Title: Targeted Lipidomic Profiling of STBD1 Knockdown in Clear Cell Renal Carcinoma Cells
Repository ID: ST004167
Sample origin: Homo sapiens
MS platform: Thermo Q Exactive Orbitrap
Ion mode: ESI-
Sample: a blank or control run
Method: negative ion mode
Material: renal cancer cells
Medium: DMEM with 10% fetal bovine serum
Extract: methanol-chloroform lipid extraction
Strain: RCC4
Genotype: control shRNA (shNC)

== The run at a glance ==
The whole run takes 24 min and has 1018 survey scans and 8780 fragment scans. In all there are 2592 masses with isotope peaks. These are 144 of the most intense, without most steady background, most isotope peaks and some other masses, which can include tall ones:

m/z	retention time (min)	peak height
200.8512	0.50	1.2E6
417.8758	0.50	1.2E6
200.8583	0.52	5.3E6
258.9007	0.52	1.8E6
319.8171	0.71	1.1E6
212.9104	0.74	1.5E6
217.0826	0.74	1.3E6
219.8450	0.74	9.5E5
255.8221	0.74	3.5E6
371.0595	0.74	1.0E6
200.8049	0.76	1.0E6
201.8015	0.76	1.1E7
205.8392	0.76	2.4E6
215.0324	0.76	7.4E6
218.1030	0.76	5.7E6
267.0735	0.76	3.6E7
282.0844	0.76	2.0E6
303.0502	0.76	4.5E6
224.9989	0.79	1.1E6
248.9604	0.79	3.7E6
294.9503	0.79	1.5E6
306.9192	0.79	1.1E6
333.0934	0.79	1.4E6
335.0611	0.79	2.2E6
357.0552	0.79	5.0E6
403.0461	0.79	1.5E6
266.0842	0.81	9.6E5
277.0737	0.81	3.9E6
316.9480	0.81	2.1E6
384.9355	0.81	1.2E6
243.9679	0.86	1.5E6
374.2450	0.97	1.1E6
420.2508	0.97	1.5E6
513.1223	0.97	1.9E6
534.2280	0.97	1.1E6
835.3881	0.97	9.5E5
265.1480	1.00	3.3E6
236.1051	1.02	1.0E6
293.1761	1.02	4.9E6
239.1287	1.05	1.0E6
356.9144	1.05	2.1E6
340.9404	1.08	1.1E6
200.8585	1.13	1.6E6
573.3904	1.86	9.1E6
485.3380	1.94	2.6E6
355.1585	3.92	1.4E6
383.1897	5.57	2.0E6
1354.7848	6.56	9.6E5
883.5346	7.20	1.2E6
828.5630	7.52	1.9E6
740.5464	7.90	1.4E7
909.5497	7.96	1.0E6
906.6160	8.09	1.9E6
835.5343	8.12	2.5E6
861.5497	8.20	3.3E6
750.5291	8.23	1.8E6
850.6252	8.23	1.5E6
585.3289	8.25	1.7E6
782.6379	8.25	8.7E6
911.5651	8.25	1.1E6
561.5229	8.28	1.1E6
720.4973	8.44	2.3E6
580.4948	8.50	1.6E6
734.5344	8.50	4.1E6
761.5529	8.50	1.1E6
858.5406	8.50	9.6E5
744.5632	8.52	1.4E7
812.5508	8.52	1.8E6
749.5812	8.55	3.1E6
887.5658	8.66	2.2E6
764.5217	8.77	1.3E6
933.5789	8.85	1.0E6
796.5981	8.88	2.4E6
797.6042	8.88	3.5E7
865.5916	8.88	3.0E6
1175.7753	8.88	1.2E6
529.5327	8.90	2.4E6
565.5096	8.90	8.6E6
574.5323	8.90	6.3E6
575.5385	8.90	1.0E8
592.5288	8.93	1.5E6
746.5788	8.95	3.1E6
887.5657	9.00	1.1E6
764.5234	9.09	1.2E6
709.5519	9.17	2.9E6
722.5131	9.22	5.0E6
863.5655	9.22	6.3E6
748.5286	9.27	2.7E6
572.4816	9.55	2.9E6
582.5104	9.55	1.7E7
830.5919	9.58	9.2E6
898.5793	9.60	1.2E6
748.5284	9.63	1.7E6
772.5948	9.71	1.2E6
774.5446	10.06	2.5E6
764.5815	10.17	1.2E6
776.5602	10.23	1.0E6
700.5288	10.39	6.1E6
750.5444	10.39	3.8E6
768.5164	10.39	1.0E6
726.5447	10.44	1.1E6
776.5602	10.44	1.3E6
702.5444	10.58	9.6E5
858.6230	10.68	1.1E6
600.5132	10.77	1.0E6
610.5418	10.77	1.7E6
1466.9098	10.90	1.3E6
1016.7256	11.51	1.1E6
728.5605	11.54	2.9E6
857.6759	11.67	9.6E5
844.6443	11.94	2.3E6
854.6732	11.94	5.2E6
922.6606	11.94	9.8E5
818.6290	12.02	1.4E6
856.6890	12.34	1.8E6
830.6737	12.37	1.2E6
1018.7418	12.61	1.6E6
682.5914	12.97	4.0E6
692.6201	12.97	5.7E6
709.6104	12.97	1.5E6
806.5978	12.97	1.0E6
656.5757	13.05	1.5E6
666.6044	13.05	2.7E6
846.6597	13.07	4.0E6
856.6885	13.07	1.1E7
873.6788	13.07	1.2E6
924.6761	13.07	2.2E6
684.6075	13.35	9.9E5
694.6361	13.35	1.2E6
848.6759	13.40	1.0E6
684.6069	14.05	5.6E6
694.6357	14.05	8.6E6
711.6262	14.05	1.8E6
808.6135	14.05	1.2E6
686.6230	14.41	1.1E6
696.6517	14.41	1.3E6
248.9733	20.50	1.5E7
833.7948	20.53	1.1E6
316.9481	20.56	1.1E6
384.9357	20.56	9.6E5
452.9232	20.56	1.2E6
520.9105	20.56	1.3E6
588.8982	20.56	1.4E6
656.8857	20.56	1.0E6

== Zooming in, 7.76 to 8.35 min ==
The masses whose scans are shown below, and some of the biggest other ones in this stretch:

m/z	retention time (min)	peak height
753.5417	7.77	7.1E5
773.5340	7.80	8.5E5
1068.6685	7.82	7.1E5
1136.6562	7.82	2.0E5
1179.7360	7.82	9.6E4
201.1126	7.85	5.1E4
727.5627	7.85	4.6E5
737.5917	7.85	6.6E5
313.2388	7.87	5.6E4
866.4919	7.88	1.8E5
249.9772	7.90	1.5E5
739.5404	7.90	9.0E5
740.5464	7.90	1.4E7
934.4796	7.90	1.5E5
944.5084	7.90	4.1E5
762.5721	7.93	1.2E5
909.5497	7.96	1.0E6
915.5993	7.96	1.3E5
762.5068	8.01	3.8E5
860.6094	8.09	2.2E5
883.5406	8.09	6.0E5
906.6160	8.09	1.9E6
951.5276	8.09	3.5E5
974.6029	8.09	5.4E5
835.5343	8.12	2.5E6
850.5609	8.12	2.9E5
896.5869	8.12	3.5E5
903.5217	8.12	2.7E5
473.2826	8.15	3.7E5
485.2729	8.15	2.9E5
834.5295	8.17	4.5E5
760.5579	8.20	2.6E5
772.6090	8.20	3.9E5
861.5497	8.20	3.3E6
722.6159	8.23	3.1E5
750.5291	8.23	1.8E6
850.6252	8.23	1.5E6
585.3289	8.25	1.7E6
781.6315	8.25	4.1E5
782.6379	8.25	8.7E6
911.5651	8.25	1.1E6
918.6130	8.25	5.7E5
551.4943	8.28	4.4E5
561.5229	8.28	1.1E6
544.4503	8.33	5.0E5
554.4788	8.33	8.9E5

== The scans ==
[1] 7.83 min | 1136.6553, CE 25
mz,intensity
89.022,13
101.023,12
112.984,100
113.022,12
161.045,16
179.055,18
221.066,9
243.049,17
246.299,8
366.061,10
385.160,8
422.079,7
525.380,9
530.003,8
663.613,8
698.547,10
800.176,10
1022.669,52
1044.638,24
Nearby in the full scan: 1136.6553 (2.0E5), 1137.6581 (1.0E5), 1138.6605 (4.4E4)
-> Composition C54H99NNaO22-; not identified further. Another ion of the same compound would help confirm this.

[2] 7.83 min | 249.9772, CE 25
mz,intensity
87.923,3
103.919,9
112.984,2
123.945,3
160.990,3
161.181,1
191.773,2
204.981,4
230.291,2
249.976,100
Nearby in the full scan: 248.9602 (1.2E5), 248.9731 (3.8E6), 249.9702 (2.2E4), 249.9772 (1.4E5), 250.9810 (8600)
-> Reads as inorganic or metal-containing ion.

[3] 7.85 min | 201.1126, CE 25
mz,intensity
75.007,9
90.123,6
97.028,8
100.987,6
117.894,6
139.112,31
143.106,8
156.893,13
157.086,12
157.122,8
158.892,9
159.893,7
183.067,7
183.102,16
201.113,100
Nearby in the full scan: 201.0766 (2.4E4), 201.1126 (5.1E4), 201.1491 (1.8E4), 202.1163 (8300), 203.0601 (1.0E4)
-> Neutral losses: H2O to 183.102, CO2 to 157.122. No confident formula. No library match.

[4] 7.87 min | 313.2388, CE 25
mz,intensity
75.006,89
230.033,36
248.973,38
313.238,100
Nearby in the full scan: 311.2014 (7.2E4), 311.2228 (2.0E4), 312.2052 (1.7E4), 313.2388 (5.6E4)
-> Best ion formula, uncertain: C18H33O4-. Some main peaks are unassigned, so the spectrum may be mixed.

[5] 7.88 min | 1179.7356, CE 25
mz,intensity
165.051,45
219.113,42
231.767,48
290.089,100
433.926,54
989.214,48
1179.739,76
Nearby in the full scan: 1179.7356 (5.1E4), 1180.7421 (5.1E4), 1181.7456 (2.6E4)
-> Tentatively GM3 d18:1/18:0, CCCCCCCCCCCCCC=CC(O)C(COC1OC(CO)C(OC2OC(CO)C(O)C(OC3(C(=O)O)CC(O)C(NC(C)=O)C(C(O)C(O)CO)O3)C2O)C(O)C1O)NC(=O)CCCCCCCCCCCCCCCCC or a related isomer (C59H108N2O21, [M-H]-).
Fragment ions: 1179.739: C59H107N2O21- (precursor); 290.089: C11H16NO8-; 219.113: C12H15N2O2-; 165.051: C4H9N2O5-

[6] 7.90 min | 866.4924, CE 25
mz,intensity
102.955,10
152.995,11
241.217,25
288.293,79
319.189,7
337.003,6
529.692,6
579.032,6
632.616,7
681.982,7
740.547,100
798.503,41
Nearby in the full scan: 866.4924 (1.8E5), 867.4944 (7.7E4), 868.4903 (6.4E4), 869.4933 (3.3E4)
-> Reads as salt cluster ion (C2H3O4Cl12F3Na13-).

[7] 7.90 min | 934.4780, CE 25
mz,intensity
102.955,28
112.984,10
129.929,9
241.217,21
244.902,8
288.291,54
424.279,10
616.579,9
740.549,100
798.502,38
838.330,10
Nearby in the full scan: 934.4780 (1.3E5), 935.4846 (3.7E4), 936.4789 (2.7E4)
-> Reads as salt cluster ion (C2H4N2O10Cl12Na13-).

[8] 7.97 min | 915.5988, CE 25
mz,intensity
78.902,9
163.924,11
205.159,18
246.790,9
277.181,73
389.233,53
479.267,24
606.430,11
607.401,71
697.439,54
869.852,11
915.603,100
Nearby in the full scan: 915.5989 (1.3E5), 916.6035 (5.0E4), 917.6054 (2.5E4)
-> Tentatively CC(C)(C)c1cc(CCC(=O)OCC(CO)(COC(=O)CCc2cc(C(C)(C)C)c(O)c(C(C)(C)C)c2)COC(=O)CCc2cc(C(C)(C)C)c(O)c(C(C)(C)C)c2)cc(C(C)(C)C)c1O or a related isomer (C56H84O10, [M-H]-).
Candidates for C56H84O10 [M-H]-, with the chance of each: CC(C)(C)c1cc(CCC(=O)OCC(CO)(COC(=O)CCc2cc(C(C)(C)C)c(O)c(C(C)(C)C)c2)COC(=O)CCc2cc(C(C)(C)C)c(O)c(C(C)(C)C)c2)cc(C(C)(C)C)c1O 0.43; none of these 0.57
Fragment ions: 915.603: C56H83O10- (precursor); 607.401: C38H55O6-; 606.430: C39H58O5-•; 389.233: C23H33O5-; 277.181: C17H25O3-; 205.159: C14H21O-

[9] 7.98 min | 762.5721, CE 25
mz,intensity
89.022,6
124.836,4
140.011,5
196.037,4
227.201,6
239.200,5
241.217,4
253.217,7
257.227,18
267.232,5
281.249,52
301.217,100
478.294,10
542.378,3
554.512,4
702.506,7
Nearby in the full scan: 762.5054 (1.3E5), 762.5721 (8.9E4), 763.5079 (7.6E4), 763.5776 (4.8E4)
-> Likely formula C40H79NO9 ([M+HCOO]-, ion C41H80NO11-). The spectrum may be mixed.
Fragment ions: 301.217: C20H29O2-; 281.249: C18H33O2-; 267.232: C17H31O2-; 257.227: C19H29-; 253.217: C16H29O2-; 241.217: C15H29O2-; 227.201: C14H27O2-

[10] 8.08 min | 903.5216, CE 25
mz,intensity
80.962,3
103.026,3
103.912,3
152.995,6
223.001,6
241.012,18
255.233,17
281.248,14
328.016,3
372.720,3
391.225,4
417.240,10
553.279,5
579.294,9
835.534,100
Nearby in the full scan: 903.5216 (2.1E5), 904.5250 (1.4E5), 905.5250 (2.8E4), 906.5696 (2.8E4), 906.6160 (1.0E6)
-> Probably PI 34:1, C43H81O13P, as [M-H+HCOONa]-. Another ion of the same compound would help confirm this.
Fragment ions: 579.294: C27H48O11P-; 553.279: C25H46O11P-; 281.248: C18H33O2-; 255.233: C16H31O2-

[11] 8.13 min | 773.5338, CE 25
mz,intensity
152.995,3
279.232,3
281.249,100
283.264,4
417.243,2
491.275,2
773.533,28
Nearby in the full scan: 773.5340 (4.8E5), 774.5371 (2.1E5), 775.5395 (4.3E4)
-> PG 18:1_18:1, C42H79O10P, [M-H]-; phosphatidylglycerol (or its isomer BMP) by its class-specific fragments.
Fragment ions: 773.533: C42H78O10P- (precursor); 283.264: C18H35O2-; 281.249: C18H33O2-

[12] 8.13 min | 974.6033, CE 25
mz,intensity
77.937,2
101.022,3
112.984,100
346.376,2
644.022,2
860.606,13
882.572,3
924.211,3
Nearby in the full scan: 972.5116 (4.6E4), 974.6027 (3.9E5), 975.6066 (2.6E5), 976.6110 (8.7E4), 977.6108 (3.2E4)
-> Best ion formula, uncertain: C48H87F3NO15-. Another ion of the same compound would help confirm this.

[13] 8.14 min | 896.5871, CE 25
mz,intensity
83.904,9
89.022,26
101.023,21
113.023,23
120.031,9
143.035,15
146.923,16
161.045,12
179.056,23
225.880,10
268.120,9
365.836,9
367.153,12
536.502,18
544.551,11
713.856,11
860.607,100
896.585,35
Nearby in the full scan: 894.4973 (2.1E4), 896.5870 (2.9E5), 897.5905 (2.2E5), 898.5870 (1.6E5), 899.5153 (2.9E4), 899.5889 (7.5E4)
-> Composition C46H87ClNO13-; not identified further.

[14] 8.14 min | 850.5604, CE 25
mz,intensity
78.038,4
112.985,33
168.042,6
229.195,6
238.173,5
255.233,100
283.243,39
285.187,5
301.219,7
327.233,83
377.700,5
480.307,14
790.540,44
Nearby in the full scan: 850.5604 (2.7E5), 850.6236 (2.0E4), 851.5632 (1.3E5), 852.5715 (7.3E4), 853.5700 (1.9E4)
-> [M+HCOO]- of PC 16:0_22:6, C46H80NO8P (rule-based lipid annotation).
Fragment ions: 790.540: C45H77NO8P- (C2H4O2 lost); 327.233: C22H31O2-; 283.243: C21H31-; 255.233: C16H31O2-; 229.195: C17H25-; 168.042: C4H11NO4P-

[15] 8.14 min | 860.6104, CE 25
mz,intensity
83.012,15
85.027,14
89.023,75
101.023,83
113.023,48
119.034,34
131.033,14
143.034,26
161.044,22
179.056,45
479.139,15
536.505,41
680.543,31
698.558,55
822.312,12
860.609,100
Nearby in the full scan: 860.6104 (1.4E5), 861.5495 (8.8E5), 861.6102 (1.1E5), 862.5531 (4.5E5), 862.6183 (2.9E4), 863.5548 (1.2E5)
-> Comes out with scan 12, whose fragments include this mass, so it may be a piece formed before the scan. Going by this scan only: Best ion formula, uncertain: C46H86NO13-.

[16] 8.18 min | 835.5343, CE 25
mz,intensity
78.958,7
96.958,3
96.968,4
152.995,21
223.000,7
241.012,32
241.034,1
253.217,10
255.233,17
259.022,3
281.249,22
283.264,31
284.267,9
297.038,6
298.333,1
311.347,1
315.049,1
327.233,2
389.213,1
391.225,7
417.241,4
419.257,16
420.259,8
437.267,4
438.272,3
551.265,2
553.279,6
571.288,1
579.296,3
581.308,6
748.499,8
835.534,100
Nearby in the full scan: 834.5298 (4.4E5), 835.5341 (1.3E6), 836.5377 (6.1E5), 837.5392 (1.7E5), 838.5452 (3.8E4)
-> Elutes with scan 10, and the two masses fit one molecule, C43H81O13P, as [M-H+HCOONa]- there and [M-H]- here. [M-H]- of PI 34:1, C43H81O13P (rule-based lipid annotation).
Fragment ions: 835.534: C43H80O13P- (precursor); 581.308: C27H50O11P-; 571.288: C25H48O12P-; 553.279: C25H46O11P-; 437.267: C21H42O7P-; 419.257: C21H40O6P-; 417.241: C21H38O6P-; 391.225: C19H36O6P-; 389.213: C26H29O3-; 327.233: C22H31O2-; 315.049: C9H16O10P-; 297.038: C9H14O9P-; 283.264: C18H35O2-; 281.249: C18H33O2-; 259.022: C6H12O9P-; 255.233: C16H31O2-; 253.217: C16H29O2-; 241.012: C6H10O8P-; 223.000: C6H8O7P-; 152.995: C3H6O5P-

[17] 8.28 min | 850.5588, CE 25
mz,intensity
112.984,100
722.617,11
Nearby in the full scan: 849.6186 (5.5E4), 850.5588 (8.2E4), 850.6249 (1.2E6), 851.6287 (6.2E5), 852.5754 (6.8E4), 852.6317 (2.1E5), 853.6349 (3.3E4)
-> Composition C47H81NO10P-; not identified further. A better scan would help confirm this. Some main peaks are unassigned, so the spectrum may be mixed. The spectrum may be mixed.

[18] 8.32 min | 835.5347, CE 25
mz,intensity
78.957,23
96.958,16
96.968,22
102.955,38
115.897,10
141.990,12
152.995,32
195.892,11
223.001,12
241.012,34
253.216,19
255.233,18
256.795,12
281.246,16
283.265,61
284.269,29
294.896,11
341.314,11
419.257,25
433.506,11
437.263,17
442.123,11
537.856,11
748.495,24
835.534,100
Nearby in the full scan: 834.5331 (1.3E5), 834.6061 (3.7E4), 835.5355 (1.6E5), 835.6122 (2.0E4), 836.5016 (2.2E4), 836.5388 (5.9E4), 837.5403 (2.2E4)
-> This mass peaks at the same time as that of scan 10, and the two masses fit one molecule, C43H81O13P, as [M-H+HCOONa]- there and [M-H]- here. Lipid: PI 16:1_18:0 (C43H81O13P, [M-H]-). Double-bond positions are not determined.
Fragment ions: 835.534: C43H80O13P- (precursor); 442.123: C16H27O12P-•; 419.257: C21H40O6P-; 283.265: C18H35O2-; 255.233: C16H31O2-; 241.012: C6H10O8P-; 223.001: C6H8O7P-; 152.995: C3H6O5P-

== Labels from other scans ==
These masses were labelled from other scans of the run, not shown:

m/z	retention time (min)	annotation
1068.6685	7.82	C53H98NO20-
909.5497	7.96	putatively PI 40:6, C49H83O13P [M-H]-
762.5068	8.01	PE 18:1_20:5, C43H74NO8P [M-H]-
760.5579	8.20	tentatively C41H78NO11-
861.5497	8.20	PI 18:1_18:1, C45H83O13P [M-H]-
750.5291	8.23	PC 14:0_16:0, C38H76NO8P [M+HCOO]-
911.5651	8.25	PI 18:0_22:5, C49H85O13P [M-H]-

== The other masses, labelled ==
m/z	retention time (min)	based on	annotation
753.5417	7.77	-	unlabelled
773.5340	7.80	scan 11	PG 18:1_18:1 or its isomer BMP, C42H79O10P [M-H]-
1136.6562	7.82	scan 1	probably C54H99NNaO22-
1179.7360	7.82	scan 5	tentatively GM3 d18:1/18:0 or an isomer, C59H108N2O21 [M-H]-
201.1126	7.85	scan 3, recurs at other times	unlabelled (perhaps background, or a peak's tail)
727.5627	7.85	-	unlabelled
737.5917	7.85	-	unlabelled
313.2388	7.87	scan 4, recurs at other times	tentatively C18H33O4- (the spectrum may be mixed) (perhaps background, or a peak's tail)
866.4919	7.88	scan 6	probably a salt cluster ion
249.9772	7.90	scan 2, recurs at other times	probably an inorganic or metal-containing ion (perhaps background, or a peak's tail)
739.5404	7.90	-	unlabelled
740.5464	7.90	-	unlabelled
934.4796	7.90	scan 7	probably a salt cluster ion
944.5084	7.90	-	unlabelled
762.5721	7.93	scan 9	probably C40H79NO9 [M+HCOO]- (the spectrum may be mixed)
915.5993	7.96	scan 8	tentatively CC(C)(C)c1cc(CCC(=O)OCC(CO)(COC(=O)CCc2cc(C(C)(C)C)c(O)c(C(C)(C)C)c2)COC(=O)CCc2cc(C(C)(C)C)c(O)c(C(C)(C)C)c2)cc(C(C)(C)C)c1O or an isomer, C56H84O10 [M-H]-, usually a lab contaminant
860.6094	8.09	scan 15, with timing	C46H86NO13-, probably an in-source fragment of the molecule that gives 974.6029 (tentatively C48H87F3NO15-)
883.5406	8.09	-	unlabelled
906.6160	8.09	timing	probably [M+HCOO]- of the molecule that gives 896.5869 (C46H87NO13)
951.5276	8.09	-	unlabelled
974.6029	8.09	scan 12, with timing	probably [M+CF3COO]- of the molecule that gives 896.5869 (C46H87NO13)
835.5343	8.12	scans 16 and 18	PI 34:1, C43H81O13P [M-H]-
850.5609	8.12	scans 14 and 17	PC 16:0_22:6, C46H80NO8P [M+HCOO]-
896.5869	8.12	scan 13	probably C46H87ClNO13-, which with 906.6160 and 974.6029 fits [M+Cl]- of C46H87NO13
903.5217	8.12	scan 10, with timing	probably [M-H+HCOONa]- of the molecule that gives 835.5343 (PI 34:1)
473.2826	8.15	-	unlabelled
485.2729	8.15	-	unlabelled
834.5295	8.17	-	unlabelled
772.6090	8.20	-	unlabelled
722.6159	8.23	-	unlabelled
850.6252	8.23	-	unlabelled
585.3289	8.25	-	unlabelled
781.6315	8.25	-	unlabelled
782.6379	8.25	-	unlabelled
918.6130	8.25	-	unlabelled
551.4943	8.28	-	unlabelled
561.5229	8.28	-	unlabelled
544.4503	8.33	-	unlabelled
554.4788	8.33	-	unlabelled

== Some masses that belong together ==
- At 8.12 min, 2 masses probably come from one molecule, PI 34:1 (C43H81O13P): 835.5343 [M-H]- and 903.5217 [M-H+HCOONa]-.
- At 8.12 min, 3 masses probably come from one molecule, C46H87NO13: 896.5869 [M+Cl]-, 906.6160 [M+HCOO]- and 974.6029 [M+CF3COO]-.